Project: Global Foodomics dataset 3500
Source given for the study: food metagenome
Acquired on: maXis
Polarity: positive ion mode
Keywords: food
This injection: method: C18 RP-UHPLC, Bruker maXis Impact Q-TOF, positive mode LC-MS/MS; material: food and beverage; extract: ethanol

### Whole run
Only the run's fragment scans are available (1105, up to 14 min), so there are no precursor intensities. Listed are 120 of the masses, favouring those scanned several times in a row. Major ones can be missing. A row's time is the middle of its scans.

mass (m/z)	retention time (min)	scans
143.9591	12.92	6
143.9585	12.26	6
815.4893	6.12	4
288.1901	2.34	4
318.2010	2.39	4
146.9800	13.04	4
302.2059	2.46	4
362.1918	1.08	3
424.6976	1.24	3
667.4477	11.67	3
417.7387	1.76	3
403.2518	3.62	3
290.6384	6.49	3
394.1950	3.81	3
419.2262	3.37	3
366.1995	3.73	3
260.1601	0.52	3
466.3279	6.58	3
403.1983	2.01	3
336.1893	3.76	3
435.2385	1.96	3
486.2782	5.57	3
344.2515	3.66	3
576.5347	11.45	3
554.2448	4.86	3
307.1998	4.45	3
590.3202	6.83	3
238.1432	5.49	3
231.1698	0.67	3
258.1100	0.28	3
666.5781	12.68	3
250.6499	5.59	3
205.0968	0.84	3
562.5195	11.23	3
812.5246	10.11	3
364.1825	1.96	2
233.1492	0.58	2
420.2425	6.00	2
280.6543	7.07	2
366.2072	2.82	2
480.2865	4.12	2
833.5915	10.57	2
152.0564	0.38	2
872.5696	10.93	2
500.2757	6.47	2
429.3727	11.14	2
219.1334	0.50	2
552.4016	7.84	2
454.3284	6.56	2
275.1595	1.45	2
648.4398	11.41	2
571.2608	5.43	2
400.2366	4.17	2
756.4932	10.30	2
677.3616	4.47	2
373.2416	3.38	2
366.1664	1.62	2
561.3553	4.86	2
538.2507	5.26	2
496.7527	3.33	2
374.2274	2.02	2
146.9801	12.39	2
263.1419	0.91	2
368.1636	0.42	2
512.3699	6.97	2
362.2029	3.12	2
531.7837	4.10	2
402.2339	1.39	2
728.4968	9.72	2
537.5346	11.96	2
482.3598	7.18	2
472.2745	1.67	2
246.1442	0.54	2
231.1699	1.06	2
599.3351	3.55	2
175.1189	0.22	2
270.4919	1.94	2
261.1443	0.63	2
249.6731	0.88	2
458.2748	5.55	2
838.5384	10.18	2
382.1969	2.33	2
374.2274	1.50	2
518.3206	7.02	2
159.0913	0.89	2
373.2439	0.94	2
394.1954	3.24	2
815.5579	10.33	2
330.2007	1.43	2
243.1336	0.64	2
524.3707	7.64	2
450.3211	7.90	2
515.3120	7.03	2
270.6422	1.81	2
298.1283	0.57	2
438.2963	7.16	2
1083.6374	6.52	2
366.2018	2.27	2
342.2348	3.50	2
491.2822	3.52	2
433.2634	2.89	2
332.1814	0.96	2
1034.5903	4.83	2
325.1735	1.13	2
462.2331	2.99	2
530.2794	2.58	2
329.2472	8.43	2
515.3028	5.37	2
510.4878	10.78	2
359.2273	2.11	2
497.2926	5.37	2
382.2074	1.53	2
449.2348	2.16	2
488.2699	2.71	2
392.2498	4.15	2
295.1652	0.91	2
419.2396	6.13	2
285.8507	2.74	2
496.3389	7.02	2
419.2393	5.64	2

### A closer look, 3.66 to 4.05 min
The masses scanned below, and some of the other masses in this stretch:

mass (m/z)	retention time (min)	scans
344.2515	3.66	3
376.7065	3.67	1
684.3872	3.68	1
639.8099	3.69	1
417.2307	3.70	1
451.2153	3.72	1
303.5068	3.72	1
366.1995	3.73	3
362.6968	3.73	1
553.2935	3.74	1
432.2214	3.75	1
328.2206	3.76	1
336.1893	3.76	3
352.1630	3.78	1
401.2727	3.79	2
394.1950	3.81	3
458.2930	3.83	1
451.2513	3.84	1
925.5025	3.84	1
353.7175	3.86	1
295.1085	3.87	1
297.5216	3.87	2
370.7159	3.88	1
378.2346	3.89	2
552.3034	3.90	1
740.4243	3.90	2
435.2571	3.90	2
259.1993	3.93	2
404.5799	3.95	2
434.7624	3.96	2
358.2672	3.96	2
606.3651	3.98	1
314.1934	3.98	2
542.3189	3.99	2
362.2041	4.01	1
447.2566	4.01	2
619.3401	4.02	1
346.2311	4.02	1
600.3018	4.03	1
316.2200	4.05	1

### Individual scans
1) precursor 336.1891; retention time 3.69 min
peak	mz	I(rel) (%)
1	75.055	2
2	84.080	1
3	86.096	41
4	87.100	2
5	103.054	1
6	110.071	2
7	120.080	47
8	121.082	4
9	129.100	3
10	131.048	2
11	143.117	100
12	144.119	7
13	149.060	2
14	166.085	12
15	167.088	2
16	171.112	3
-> C17H26N3O4+; most likely C17H25N3O4 as [M+H]+. No structure assigned.
Assigned peaks: m/z 166.085 C9H12NO2+; m/z 143.117 C7H15N2O+; m/z 86.096 C5H12N+
Chance of each structure for C17H25N3O4 [M+H]+: Gly-Leu-Phe, CC(C)CC(NC(=O)CN)C(=O)NC(Cc1ccccc1)C(=O)O (0.20); Leu-Gly-Phe, CC(C)CC(N)C(=O)NCC(=O)NC(Cc1ccccc1)C(=O)O (0.05); Val-Ala-Phe, CC(NC(=O)C(N)C(C)C)C(=O)NC(Cc1ccccc1)C(=O)O (0.04); other (0.71)

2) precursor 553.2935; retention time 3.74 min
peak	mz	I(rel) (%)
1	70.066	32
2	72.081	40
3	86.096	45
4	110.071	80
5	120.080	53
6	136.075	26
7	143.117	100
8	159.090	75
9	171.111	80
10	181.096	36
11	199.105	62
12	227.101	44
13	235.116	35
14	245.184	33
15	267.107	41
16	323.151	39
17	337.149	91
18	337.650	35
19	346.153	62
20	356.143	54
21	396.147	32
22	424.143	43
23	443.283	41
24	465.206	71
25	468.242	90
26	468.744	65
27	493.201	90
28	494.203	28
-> Fragments with one fitting formula: 110.071 C5H8N3+, 86.096 C5H12N+, 72.081 C4H10N+, 70.066 C4H8N+.

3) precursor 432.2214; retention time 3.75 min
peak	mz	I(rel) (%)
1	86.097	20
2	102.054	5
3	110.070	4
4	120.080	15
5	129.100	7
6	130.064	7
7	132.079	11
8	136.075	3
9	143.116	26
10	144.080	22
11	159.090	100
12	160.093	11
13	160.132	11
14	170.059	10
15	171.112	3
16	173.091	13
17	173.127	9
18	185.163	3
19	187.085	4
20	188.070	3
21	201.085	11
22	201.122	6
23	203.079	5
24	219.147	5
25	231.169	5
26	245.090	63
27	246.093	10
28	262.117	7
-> C21H30N5O5+; most likely C21H29N5O5 as [M+H]+. No structure assigned. Likely class: Polypeptides.
Assigned peaks: m/z 262.117 C13H16N3O3+; m/z 187.085 C11H11N2O+; m/z 173.127 C8H17N2O2+; m/z 173.091 C7H13N2O3+; m/z 170.059 C11H8NO+; m/z 160.132 C8H18NO2+; m/z 159.090 C10H11N2+; m/z 144.080 C10H10N+; m/z 132.079 C9H10N+; m/z 130.064 C9H8N+; m/z 110.070 C5H8N3+; m/z 102.054 C4H8NO2+; m/z 86.097 C5H12N+

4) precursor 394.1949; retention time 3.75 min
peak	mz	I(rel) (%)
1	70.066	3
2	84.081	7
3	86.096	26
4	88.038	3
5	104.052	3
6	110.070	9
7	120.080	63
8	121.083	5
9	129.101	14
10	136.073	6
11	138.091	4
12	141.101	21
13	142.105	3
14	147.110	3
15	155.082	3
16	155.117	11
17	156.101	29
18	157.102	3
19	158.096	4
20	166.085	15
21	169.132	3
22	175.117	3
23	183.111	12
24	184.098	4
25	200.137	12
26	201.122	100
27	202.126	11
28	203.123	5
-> C19H28N3O6+; most likely C19H27N3O6 as [M+H]+. No structure assigned.

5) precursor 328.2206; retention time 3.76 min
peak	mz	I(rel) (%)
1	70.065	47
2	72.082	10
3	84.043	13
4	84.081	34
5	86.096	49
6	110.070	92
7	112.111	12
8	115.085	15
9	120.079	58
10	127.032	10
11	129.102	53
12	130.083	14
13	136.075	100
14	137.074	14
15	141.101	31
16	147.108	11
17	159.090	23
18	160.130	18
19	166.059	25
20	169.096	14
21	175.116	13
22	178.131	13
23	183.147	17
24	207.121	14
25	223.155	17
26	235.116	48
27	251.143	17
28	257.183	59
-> Fragments with one fitting formula: 115.085 C5H11N2O+, 86.096 C5H12N+, 84.081 C5H10N+, 70.065 C4H8N+.

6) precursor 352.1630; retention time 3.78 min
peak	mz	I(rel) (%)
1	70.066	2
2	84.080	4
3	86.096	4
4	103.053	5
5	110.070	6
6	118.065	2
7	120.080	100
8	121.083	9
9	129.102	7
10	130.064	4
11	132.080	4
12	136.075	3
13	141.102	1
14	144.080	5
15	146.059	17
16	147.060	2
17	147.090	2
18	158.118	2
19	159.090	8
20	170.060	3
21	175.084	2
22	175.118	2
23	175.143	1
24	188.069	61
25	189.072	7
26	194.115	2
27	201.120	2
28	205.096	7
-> Likely H-phe-trp-oh, NC(Cc1ccccc1)C(=O)NC(Cc1c[nH]c2ccccc12)C(=O)O or a close isomer (C20H21N3O3, [M+H]+). Likely class: Carboxylic acids and derivatives.
Assigned peaks: m/z 205.096 C11H13N2O2+; m/z 144.080 C10H10N+; m/z 132.080 C9H10N+; m/z 86.096 C5H12N+

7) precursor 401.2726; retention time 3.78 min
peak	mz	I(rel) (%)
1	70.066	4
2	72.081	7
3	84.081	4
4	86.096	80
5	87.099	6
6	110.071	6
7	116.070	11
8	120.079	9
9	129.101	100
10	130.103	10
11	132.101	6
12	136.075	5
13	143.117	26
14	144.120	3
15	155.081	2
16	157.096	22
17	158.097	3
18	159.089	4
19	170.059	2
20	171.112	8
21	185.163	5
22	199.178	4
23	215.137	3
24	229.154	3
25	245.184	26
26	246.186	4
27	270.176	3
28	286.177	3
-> C19H37N4O5+; most likely C19H36N4O5 as [M+H]+. No structure assigned.
Assigned peaks: m/z 171.112 C8H15N2O2+; m/z 157.096 C7H13N2O2+; m/z 143.117 C7H15N2O+; m/z 136.075 C8H10NO+; m/z 132.101 C6H14NO2+; m/z 116.070 C5H10NO2+; m/z 110.071 C5H8N3+; m/z 86.096 C5H12N+; m/z 84.081 C5H10N+; m/z 72.081 C4H10N+

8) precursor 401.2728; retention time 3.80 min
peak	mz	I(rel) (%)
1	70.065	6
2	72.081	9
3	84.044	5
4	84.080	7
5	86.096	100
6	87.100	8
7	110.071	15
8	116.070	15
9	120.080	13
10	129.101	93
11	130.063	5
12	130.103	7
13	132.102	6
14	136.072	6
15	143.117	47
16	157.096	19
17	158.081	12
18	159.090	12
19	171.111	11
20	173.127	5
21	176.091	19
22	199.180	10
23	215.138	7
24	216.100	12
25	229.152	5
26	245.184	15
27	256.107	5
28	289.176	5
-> C19H37N4O5+; most likely C19H36N4O5 as [M+H]+. No structure assigned.
Assigned peaks: m/z 289.176 C13H25N2O5+; m/z 245.184 C12H25N2O3+; m/z 215.138 C10H19N2O3+; m/z 199.180 C11H23N2O+; m/z 176.091 C7H14NO4+; m/z 173.127 C8H17N2O2+; m/z 158.081 C7H12NO3+; m/z 157.096 C7H13N2O2+; m/z 143.117 C7H15N2O+; m/z 132.102 C6H14NO2+; m/z 116.070 C5H10NO2+; m/z 110.071 C5H8N3+; m/z 86.096 C5H12N+; m/z 84.080 C5H10N+; m/z 84.044 C4H6NO+; m/z 72.081 C4H10N+; m/z 70.065 C4H8N+

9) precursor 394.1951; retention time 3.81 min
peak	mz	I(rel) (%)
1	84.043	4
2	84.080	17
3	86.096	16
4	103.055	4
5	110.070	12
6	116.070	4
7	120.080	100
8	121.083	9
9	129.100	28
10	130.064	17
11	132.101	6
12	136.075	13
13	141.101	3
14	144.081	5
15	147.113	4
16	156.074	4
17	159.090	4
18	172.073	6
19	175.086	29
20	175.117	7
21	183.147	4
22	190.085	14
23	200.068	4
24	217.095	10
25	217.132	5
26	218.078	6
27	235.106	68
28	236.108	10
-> C19H28N3O6+; most likely C19H27N3O6 as [M+H]+. No structure assigned. Likely class: Polypeptides.
Assigned peaks: m/z 235.106 C12H15N2O3+; m/z 217.132 C13H17N2O+; m/z 190.085 C11H12NO2+; m/z 175.086 C10H11N2O+; m/z 159.090 C10H11N2+; m/z 144.081 C10H10N+; m/z 136.075 C8H10NO+; m/z 130.064 C9H8N+; m/z 110.070 C5H8N3+; m/z 86.096 C5H12N+; m/z 84.080 C5H10N+
Chance of each structure for C19H27N3O6 [M+H]+: Asp-Phe-Ile, CCC(C)C(NC(=O)C(Cc1ccccc1)NC(=O)C(N)CC(=O)O)C(=O)O (0.08); Asp-Phe-Leu, CC(C)CC(NC(=O)C(Cc1ccccc1)NC(=O)C(N)CC(=O)O)C(=O)O (0.06); other (0.86)

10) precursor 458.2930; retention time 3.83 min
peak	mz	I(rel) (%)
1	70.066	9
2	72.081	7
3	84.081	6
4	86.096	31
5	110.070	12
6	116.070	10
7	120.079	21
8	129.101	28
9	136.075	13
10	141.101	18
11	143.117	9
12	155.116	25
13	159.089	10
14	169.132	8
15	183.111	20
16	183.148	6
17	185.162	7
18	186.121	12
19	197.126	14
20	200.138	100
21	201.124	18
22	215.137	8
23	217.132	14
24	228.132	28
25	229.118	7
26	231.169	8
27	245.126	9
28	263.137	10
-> Fragments with one fitting formula: 136.075 C8H10NO+, 116.070 C5H10NO2+, 86.096 C5H12N+, 84.081 C5H10N+, 72.081 C4H10N+.

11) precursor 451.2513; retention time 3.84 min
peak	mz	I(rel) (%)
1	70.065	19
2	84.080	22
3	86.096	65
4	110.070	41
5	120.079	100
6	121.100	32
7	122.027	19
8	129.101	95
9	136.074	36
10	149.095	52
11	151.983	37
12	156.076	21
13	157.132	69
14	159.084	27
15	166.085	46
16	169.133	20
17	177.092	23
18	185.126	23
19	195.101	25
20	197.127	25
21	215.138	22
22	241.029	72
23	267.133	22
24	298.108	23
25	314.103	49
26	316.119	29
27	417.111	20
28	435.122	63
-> Best ion formula, uncertain: C20H36N4NaO6+. This ion alone may not settle the call.
Assigned peaks: m/z 267.133 C13H19N2O4+; m/z 241.029 C6H8N3NaO6+•; m/z 215.138 C10H19N2O3+; m/z 195.101 C11H15O3+; m/z 185.126 C7H18N2NaO2+; m/z 177.092 C11H13O2+; m/z 169.133 C9H17N2O+; m/z 166.085 C7H10N4O+•; m/z 157.132 C8H17N2O+; m/z 156.076 C6H10N3O2+; m/z 151.983 C3HN2NaO4+•; m/z 149.095 C10H13O+; m/z 136.074 C6H8N4+•; m/z 86.096 C5H12N+; m/z 84.080 C5H10N+; m/z 70.065 C4H8N+

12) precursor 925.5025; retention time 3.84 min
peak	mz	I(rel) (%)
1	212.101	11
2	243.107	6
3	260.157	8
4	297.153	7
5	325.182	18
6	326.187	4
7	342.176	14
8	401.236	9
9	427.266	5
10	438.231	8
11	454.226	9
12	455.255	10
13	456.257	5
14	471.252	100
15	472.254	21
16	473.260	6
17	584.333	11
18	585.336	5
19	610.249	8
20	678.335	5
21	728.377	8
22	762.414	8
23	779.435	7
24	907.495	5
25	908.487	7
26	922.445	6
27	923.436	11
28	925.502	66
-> Best ion formula, uncertain: C46H69N8O12+. This ion alone may not settle the call.
Assigned peaks: m/z 925.502 C46H69N8O12+ (precursor); m/z 610.249 C30H36N5O9+; m/z 325.182 C10H25N6O6+; m/z 243.107 C8H19O8+

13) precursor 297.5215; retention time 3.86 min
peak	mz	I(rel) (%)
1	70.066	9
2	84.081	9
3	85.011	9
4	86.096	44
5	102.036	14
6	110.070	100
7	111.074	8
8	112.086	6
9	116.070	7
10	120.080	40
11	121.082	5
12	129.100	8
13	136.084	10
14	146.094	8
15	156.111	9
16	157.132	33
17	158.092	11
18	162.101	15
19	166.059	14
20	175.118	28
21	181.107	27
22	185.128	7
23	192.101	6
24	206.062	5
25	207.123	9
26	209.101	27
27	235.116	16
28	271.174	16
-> Fragments with one fitting formula: 86.096 C5H12N+, 84.081 C5H10N+.

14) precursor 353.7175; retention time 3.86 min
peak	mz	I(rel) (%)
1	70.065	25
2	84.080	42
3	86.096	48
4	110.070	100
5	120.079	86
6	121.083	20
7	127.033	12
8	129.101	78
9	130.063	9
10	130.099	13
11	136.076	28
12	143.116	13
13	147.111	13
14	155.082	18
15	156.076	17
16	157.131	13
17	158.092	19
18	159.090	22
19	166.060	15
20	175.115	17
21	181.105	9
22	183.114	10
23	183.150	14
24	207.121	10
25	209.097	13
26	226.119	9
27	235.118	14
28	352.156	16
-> Fragments with one fitting formula: 136.076 C8H10NO+, 110.070 C5H8N3+, 86.096 C5H12N+, 84.080 C5H10N+, 70.065 C4H8N+.

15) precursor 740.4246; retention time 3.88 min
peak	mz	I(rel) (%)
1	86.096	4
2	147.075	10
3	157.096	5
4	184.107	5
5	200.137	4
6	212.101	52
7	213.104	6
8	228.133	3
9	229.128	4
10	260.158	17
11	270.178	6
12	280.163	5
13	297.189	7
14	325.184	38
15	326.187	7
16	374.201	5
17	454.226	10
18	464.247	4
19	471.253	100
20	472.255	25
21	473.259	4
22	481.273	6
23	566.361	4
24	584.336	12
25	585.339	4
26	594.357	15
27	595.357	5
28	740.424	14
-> C33H58N9O10+; most likely C33H57N9O10 as [M+H]+. No structure assigned. Likely class: Polypeptides.
Assigned peaks: m/z 740.424 C33H58N9O10+ (precursor); m/z 325.184 C14H29O8+; m/z 297.189 C13H29O7+; m/z 270.178 C9H20N9O+; m/z 212.101 C7H12N6O2+•; m/z 157.096 C7H13N2O2+; m/z 147.075 C5H11N2O3+

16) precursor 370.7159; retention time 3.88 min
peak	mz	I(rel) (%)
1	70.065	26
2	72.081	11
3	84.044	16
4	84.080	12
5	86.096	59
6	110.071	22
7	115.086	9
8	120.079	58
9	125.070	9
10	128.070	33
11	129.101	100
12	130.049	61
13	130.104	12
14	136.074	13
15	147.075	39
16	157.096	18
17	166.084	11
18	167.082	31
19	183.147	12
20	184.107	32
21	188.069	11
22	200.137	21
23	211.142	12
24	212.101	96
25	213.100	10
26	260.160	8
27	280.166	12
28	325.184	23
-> Fragments with one fitting formula: 147.075 C5H11N2O3+, 115.086 C5H11N2O+, 86.096 C5H12N+, 84.080 C5H10N+, 84.044 C4H6NO+, 72.081 C4H10N+, 70.065 C4H8N+.

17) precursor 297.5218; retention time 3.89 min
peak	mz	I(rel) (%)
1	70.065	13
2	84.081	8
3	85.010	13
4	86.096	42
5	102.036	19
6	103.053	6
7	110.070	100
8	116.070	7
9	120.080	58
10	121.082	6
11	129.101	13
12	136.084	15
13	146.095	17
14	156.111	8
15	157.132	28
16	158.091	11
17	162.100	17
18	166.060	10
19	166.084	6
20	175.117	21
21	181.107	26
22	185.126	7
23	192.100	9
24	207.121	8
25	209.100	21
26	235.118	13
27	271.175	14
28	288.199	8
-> Fragments with one fitting formula: 86.096 C5H12N+, 84.081 C5H10N+, 70.065 C4H8N+.

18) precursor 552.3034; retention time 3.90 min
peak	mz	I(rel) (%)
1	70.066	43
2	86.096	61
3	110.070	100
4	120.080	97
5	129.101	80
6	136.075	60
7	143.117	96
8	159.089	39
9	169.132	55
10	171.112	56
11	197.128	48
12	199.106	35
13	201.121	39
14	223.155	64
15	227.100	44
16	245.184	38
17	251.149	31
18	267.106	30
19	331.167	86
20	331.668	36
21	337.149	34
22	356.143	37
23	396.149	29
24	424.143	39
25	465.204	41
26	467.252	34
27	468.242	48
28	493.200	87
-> Fragments with one fitting formula: 110.070 C5H8N3+, 86.096 C5H12N+, 70.066 C4H8N+.

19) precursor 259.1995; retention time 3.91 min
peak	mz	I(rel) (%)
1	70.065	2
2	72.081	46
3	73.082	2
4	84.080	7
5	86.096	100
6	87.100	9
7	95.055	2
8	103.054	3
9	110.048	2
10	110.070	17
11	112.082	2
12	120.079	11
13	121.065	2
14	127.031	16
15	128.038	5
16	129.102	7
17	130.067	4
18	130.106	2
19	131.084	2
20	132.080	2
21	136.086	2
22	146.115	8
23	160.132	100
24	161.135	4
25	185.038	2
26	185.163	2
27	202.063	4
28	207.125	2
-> Fragments with one fitting formula: 86.096 C5H12N+, 84.080 C5H10N+.

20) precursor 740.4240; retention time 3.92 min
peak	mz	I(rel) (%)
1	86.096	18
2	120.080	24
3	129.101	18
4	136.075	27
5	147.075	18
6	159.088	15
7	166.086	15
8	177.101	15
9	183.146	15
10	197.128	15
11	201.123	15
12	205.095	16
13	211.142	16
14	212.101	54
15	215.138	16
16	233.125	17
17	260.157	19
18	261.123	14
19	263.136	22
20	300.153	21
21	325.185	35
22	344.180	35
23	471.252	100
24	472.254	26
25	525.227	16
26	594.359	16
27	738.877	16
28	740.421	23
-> Fragments with one fitting formula: 86.096 C5H12N+.

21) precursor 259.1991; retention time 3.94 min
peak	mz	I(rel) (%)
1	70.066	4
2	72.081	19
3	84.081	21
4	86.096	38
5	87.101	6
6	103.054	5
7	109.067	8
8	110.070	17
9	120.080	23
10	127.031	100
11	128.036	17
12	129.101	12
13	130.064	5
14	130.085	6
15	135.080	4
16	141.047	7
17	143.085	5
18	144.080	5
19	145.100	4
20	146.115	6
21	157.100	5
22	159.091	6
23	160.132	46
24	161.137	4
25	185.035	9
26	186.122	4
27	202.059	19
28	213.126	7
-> Unknown.

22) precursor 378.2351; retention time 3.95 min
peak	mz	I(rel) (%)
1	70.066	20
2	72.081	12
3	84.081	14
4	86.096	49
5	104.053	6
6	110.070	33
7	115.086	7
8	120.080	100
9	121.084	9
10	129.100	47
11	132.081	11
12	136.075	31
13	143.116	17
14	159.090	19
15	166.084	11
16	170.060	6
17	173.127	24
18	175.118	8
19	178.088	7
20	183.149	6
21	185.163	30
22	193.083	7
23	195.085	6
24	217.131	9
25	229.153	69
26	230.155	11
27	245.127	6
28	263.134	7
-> Fragments with one fitting formula: 136.075 C8H10NO+, 132.081 C9H10N+, 115.086 C5H11N2O+, 110.070 C5H8N3+, 86.096 C5H12N+, 84.081 C5H10N+.

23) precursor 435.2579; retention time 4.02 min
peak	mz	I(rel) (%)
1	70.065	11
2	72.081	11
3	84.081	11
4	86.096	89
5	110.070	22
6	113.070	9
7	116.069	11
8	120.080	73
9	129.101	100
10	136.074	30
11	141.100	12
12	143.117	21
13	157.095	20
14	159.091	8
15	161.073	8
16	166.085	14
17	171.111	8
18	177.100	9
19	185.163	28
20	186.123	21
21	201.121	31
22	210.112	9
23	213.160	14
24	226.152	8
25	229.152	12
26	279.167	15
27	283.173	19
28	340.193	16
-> Fragments with one fitting formula: 159.091 C10H11N2+, 86.096 C5H12N+, 84.081 C5H10N+, 72.081 C4H10N+, 70.065 C4H8N+.

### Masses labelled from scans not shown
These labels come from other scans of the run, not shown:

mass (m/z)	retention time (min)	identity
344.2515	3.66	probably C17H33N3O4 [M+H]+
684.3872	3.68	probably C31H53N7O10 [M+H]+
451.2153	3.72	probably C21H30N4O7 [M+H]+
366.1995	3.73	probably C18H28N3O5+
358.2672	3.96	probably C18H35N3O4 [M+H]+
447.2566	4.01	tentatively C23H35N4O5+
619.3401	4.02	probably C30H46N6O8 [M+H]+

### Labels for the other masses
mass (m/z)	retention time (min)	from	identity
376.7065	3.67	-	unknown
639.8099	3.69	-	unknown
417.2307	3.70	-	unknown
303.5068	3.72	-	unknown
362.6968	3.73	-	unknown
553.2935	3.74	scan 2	unknown
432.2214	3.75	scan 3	probably C21H29N5O5 [M+H]+
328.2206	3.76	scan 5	unknown
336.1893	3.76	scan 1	probably C17H25N3O4 [M+H]+
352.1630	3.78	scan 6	likely H-phe-trp-oh or an isomer, C20H21N3O3 [M+H]+
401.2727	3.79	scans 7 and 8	probably C19H36N4O5 [M+H]+
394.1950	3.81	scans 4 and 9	probably C19H27N3O6 [M+H]+
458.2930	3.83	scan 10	unknown
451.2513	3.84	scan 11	tentatively C20H36N4NaO6+
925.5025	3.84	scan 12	tentatively C46H69N8O12+
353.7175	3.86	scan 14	unknown
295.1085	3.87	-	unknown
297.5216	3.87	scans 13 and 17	unknown
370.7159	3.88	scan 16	unknown
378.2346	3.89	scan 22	unknown
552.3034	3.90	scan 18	unknown
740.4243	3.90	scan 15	probably C33H57N9O10 [M+H]+
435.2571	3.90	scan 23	unknown
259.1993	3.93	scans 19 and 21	unknown
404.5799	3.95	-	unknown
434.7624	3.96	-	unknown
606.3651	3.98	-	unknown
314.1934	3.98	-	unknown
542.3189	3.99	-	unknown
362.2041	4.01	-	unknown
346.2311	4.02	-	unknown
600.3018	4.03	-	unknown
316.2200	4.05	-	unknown